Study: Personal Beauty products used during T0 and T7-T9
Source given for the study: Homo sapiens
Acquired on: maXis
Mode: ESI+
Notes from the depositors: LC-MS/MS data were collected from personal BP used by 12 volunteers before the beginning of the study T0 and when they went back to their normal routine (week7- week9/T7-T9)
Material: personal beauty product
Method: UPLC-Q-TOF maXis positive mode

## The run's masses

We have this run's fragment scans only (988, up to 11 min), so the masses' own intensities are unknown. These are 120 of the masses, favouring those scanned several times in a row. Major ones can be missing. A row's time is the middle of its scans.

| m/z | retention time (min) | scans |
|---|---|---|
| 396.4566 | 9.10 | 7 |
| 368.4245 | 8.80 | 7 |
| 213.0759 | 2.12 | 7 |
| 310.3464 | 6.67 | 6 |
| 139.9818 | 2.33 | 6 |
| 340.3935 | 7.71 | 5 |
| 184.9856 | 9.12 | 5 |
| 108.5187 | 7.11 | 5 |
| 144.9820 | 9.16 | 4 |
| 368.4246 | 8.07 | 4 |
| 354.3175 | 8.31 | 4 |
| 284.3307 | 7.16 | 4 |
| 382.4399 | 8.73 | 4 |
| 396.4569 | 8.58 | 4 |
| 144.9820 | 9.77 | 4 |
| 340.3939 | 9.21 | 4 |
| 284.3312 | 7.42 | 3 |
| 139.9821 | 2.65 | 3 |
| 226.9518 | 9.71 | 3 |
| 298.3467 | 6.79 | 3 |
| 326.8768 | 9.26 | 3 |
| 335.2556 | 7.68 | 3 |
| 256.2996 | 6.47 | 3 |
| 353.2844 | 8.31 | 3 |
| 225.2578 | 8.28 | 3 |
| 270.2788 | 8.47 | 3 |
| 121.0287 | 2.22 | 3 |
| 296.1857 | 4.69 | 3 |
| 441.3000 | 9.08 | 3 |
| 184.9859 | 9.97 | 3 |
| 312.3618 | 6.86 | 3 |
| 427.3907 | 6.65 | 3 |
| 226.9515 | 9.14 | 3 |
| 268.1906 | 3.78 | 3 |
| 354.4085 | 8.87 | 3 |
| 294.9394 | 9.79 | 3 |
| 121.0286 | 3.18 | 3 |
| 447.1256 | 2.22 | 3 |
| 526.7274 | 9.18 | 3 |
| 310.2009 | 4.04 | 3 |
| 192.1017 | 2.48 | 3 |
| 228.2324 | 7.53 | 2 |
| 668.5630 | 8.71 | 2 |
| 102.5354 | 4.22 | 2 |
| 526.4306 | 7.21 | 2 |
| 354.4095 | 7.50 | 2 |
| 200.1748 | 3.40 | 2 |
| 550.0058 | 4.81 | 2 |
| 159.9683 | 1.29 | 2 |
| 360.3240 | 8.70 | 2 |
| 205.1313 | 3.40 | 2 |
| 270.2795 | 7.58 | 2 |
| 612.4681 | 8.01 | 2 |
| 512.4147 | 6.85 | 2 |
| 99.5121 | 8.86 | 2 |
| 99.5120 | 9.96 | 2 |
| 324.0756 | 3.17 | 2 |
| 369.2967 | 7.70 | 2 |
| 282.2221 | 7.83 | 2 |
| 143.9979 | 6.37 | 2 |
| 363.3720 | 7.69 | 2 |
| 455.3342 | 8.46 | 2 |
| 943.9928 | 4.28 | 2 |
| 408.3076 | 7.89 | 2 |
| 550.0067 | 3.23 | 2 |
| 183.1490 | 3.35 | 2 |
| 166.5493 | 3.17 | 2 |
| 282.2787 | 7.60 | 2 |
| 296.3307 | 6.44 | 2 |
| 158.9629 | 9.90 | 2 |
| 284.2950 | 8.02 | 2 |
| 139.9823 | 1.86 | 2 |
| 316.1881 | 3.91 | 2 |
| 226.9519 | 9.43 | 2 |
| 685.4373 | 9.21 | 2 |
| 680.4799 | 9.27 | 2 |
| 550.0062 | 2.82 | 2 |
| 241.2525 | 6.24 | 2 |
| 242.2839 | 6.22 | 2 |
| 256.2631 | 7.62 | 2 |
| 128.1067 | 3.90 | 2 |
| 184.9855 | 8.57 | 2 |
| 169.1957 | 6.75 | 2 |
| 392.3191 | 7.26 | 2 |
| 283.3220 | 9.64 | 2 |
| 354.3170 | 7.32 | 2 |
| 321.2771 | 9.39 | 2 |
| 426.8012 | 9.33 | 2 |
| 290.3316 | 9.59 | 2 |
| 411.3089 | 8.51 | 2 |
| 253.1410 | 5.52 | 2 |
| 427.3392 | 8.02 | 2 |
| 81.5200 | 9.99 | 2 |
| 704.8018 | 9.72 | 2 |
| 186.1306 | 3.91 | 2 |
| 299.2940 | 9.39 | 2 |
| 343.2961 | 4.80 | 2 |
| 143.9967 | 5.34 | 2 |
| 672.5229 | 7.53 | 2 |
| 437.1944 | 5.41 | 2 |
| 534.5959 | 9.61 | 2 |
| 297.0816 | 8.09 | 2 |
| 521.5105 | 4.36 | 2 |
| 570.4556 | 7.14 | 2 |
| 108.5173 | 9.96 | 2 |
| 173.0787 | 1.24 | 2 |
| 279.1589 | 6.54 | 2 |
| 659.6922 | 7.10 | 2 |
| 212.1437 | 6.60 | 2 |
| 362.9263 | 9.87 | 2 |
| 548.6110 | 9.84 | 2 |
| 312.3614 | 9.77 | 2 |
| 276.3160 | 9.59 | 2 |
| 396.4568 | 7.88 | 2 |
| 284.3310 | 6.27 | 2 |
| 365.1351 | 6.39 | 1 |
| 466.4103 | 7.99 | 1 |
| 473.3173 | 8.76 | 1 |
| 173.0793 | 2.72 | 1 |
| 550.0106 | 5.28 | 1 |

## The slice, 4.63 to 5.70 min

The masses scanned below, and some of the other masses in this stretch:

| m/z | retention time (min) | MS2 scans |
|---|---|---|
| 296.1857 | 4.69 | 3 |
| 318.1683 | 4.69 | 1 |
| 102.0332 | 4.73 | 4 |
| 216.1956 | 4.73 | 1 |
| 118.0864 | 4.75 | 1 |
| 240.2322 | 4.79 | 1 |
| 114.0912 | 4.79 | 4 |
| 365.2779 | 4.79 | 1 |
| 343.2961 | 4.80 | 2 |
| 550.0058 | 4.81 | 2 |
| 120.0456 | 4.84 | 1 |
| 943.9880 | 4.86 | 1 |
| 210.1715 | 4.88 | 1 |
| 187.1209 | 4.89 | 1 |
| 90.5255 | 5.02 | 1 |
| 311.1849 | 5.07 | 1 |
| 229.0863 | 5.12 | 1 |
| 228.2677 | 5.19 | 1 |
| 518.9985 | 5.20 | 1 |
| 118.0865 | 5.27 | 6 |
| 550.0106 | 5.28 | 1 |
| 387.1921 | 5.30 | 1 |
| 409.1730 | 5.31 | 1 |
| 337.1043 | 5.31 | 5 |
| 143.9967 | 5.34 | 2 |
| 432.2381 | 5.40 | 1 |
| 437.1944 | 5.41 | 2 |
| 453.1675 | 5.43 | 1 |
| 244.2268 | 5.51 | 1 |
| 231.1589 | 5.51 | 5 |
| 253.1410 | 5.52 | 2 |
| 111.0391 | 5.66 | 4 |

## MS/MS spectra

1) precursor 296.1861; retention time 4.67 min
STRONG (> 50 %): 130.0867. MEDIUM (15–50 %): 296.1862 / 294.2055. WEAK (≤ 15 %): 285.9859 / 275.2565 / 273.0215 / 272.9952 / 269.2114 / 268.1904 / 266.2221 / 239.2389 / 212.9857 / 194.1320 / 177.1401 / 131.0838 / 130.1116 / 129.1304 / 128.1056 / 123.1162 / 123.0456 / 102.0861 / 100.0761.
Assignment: Ion C16H26NO4+, likely [M+H]+ of C16H25NO4; structure open.
Fragment ions: 100.0761 C5H10NO+; 123.1162 C9H15+; 128.1056 C7H14NO+; 130.0867 C6H12NO2+; 296.1862 C16H26NO4+ (precursor)

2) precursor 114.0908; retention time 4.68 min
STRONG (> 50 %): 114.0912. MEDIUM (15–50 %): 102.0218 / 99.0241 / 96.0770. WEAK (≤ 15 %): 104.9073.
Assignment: Ion formula C6H12NO+; adduct and structure open. This scan alone may not settle the call.

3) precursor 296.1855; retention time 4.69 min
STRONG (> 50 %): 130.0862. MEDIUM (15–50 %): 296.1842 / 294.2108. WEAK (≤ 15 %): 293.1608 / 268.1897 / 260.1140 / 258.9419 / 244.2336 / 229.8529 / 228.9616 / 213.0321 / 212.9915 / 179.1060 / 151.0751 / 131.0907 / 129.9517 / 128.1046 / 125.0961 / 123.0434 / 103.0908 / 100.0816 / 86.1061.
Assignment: Ion C16H26NO4+, likely [M+H]+ of C16H25NO4; structure open.
Fragment ions: 123.0434 C7H7O2+; 125.0961 C8H13O+; 130.0862 C6H12NO2+; 151.0751 C9H11O2+; 179.1060 C11H15O2+; 268.1897 C15H26NO3+; 296.1842 C16H26NO4+ (precursor)

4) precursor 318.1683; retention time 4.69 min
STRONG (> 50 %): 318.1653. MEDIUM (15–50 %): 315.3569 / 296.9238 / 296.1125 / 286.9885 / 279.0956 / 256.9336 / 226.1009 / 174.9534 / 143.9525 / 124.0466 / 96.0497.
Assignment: Comes out with scan 1, and the two masses fit one molecule, C16H25NO4, as [M+H]+ there and [M+Na]+ here. That would make the ion C16H25NNaO4+.

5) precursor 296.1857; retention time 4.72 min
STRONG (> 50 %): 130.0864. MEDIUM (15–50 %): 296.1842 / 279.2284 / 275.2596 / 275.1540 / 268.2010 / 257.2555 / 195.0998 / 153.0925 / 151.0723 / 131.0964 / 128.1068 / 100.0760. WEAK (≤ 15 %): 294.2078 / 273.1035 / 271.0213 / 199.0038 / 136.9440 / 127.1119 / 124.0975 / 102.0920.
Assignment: Ion formula probably C16H26NO4+.

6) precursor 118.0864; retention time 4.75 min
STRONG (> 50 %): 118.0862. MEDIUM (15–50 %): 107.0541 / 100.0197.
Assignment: Ion formula C5H12NO2+; adduct and structure open. This scan alone may not settle the call.

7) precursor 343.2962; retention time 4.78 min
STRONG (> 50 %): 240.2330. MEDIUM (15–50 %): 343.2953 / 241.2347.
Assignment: Ion formula C19H39N2O3+; adduct and structure open. Likely class: Carboxylic acids and derivatives.
Fragment ions: 240.2330 C15H30NO+; 343.2953 C19H39N2O3+ (precursor)

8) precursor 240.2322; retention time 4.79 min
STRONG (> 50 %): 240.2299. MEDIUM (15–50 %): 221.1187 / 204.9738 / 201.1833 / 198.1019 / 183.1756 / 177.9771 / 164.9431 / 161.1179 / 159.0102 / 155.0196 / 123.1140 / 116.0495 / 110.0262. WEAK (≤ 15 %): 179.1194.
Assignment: Ion formula probably C15H30NO+. This scan alone may not settle the call. Much of the strong signal is not assigned to this ion.

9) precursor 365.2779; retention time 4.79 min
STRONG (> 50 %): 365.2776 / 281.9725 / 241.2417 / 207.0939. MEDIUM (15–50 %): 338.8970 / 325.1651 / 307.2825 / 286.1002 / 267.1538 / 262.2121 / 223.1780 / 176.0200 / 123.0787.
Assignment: Ion formula probably C19H38N2NaO3+. This scan alone may not settle the call.

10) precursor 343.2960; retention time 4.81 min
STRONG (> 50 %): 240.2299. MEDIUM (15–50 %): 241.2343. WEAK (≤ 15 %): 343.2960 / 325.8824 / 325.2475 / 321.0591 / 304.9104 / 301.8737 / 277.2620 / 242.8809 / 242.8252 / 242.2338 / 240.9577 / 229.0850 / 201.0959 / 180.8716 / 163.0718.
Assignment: Ion formula C19H39N2O3+; adduct and structure open. Likely class: Carboxylic acids and derivatives.
Fragment ions: 240.2299 C15H30NO+; 277.2620 C18H33N2+; 343.2960 C19H39N2O3+ (precursor)

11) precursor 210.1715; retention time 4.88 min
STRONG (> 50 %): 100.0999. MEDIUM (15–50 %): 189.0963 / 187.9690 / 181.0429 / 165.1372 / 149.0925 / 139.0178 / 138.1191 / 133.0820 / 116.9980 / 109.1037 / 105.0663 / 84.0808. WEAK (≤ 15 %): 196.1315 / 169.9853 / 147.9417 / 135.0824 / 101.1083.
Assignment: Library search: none. No formula scored well.

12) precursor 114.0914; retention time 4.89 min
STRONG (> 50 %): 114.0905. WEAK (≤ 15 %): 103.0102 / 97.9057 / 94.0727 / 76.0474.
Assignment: Ion formula probably C6H12NO+.

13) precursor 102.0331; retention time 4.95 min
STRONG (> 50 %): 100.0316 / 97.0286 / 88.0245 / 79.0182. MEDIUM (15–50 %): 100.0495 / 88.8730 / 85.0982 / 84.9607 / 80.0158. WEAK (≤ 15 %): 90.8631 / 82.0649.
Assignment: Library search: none. No formula scored well.

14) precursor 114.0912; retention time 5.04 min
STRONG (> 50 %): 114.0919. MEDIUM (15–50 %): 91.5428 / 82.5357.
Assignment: Ion formula C6H12NO+; adduct and structure open. This scan alone may not settle the call.

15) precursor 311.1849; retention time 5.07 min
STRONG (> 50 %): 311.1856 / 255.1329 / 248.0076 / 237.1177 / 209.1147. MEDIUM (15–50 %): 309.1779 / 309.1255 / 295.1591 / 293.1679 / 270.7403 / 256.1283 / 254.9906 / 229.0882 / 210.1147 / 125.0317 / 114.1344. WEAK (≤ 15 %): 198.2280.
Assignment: Ion formula probably C17H27O5+. This spectrum alone may not be enough to confirm it. Much of the strong signal is not assigned to this ion.

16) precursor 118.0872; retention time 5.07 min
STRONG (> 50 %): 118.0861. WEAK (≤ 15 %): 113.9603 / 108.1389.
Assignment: Ion formula probably C5H12NO2+. This scan alone may not settle the call.

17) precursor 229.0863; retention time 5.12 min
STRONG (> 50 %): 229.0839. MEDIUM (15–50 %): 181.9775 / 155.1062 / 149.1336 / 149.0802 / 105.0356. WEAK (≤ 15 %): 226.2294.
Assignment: Ion formula probably C14H13O3+. This scan alone may not settle the call. Much of the strong signal is not assigned to this ion.

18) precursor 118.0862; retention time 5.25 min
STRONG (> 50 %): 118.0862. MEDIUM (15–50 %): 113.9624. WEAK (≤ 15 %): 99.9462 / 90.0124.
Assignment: Ion formula probably C5H12NO2+.

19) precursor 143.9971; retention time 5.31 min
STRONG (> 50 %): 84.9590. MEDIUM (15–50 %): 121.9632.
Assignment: Likely inorganic or metal-containing ion.

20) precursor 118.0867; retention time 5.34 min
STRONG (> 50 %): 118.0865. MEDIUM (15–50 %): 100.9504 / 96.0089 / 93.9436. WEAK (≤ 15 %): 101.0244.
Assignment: Ion formula probably C5H12NO2+. This scan alone may not settle the call.

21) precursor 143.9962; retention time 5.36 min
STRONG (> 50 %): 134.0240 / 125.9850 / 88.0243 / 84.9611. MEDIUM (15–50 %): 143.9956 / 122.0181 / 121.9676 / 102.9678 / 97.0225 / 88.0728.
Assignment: Likely inorganic or metal-containing ion. This scan alone may not settle the call.

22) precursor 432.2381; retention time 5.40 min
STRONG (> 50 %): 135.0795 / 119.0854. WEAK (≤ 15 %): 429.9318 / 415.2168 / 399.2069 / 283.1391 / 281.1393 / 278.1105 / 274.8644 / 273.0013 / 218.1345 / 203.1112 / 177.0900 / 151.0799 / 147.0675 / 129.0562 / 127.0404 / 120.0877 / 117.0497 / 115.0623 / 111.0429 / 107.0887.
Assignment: Ion formula C24H34NO6+; adduct and structure open.
Fragment ions: 111.0429 C6H7O2+; 119.0854 C9H11+; 135.0795 C9H11O+; 177.0900 C11H13O2+; 281.1393 C15H21O5+

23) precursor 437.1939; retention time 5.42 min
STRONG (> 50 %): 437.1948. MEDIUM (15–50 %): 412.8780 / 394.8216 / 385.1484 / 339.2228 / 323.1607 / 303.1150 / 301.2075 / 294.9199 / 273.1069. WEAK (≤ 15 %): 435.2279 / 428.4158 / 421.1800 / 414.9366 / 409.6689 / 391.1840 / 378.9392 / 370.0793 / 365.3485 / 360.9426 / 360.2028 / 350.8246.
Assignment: Ion formula probably C24H30NaO6+. Another ion of the same compound would help confirm this. Much of the strong signal is not assigned to this ion.

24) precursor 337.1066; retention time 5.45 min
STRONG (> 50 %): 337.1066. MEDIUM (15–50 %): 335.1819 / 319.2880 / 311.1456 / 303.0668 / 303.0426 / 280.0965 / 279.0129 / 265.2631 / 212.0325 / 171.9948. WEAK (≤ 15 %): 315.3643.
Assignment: Ion formula probably C18H18NaO5+. Another ion of the same compound would help confirm this. Much of the strong signal is not assigned to this ion.

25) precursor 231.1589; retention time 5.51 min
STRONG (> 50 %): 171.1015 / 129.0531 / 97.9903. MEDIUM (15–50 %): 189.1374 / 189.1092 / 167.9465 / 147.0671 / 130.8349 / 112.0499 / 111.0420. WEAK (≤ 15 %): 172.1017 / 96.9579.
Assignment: Ion C12H23O4+, likely [M+H]+ of C12H22O4; structure open.

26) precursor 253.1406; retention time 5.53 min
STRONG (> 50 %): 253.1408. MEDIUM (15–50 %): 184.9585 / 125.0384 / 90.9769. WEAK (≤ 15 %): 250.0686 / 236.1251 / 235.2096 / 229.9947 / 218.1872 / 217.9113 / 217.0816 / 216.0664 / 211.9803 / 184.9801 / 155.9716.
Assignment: Elutes with scan 25, and together they fit one molecule, C12H22O4, as [M+H]+ there and [M+Na]+ here. So this ion is probably C12H22NaO4+.

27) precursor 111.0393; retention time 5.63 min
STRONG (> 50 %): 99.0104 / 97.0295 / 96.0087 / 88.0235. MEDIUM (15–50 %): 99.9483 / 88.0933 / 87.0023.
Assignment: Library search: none. No formula scored well.

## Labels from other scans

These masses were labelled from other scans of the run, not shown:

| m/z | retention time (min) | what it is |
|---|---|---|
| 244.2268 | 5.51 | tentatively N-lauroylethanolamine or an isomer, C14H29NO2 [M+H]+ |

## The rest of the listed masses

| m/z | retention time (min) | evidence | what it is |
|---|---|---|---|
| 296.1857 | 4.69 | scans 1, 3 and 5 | probably C16H25NO4 [M+H]+ |
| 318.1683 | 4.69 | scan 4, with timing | probably [M+Na]+ of the molecule that gives 296.1857 (C16H25NO4) |
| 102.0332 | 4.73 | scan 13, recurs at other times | unknown (perhaps background, or a peak's tail) |
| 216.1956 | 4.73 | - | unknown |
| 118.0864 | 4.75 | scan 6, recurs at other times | probably C5H12NO2+ (perhaps background, or a peak's tail) |
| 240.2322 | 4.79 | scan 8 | tentatively C15H30NO+ (the spectrum may be mixed) |
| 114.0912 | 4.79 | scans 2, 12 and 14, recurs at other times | probably C6H12NO+ (perhaps background, or a peak's tail) |
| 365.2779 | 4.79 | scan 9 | tentatively C19H38N2NaO3+ |
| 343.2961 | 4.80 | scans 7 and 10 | C19H39N2O3+ |
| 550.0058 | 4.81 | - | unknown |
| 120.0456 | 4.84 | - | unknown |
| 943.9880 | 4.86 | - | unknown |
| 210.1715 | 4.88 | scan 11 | unknown |
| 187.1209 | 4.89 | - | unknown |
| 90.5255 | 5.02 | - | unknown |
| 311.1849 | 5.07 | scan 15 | tentatively C17H27O5+ (the spectrum may be mixed) |
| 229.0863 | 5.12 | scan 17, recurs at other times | tentatively C14H13O3+ (the spectrum may be mixed) (perhaps background, or a peak's tail) |
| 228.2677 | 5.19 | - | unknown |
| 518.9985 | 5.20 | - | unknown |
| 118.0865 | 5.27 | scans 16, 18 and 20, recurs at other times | tentatively C5H12NO2+ (perhaps background, or a peak's tail) |
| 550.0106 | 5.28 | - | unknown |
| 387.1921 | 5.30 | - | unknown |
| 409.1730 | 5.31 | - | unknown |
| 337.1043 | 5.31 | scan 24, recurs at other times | tentatively C18H18NaO5+ (the spectrum may be mixed) (perhaps background, or a peak's tail) |
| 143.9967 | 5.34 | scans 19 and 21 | probably an inorganic or metal-containing ion |
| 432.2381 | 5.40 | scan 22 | C24H34NO6+ |
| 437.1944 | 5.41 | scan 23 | tentatively C24H30NaO6+ (the spectrum may be mixed) |
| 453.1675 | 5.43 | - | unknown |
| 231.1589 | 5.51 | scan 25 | probably C12H22O4 [M+H]+ |
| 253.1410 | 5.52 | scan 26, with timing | probably [M+Na]+ of the molecule that gives 231.1589 (C12H22O4) |
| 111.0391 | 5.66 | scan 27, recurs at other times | unknown (perhaps background, or a peak's tail) |

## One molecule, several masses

- At 4.69 min, 2 masses probably come from one molecule, C16H25NO4: 296.1857 [M+H]+ and 318.1683 [M+Na]+.
- At 5.51 min, 2 masses probably come from one molecule, C12H22O4: 231.1589 [M+H]+ and 253.1410 [M+Na]+.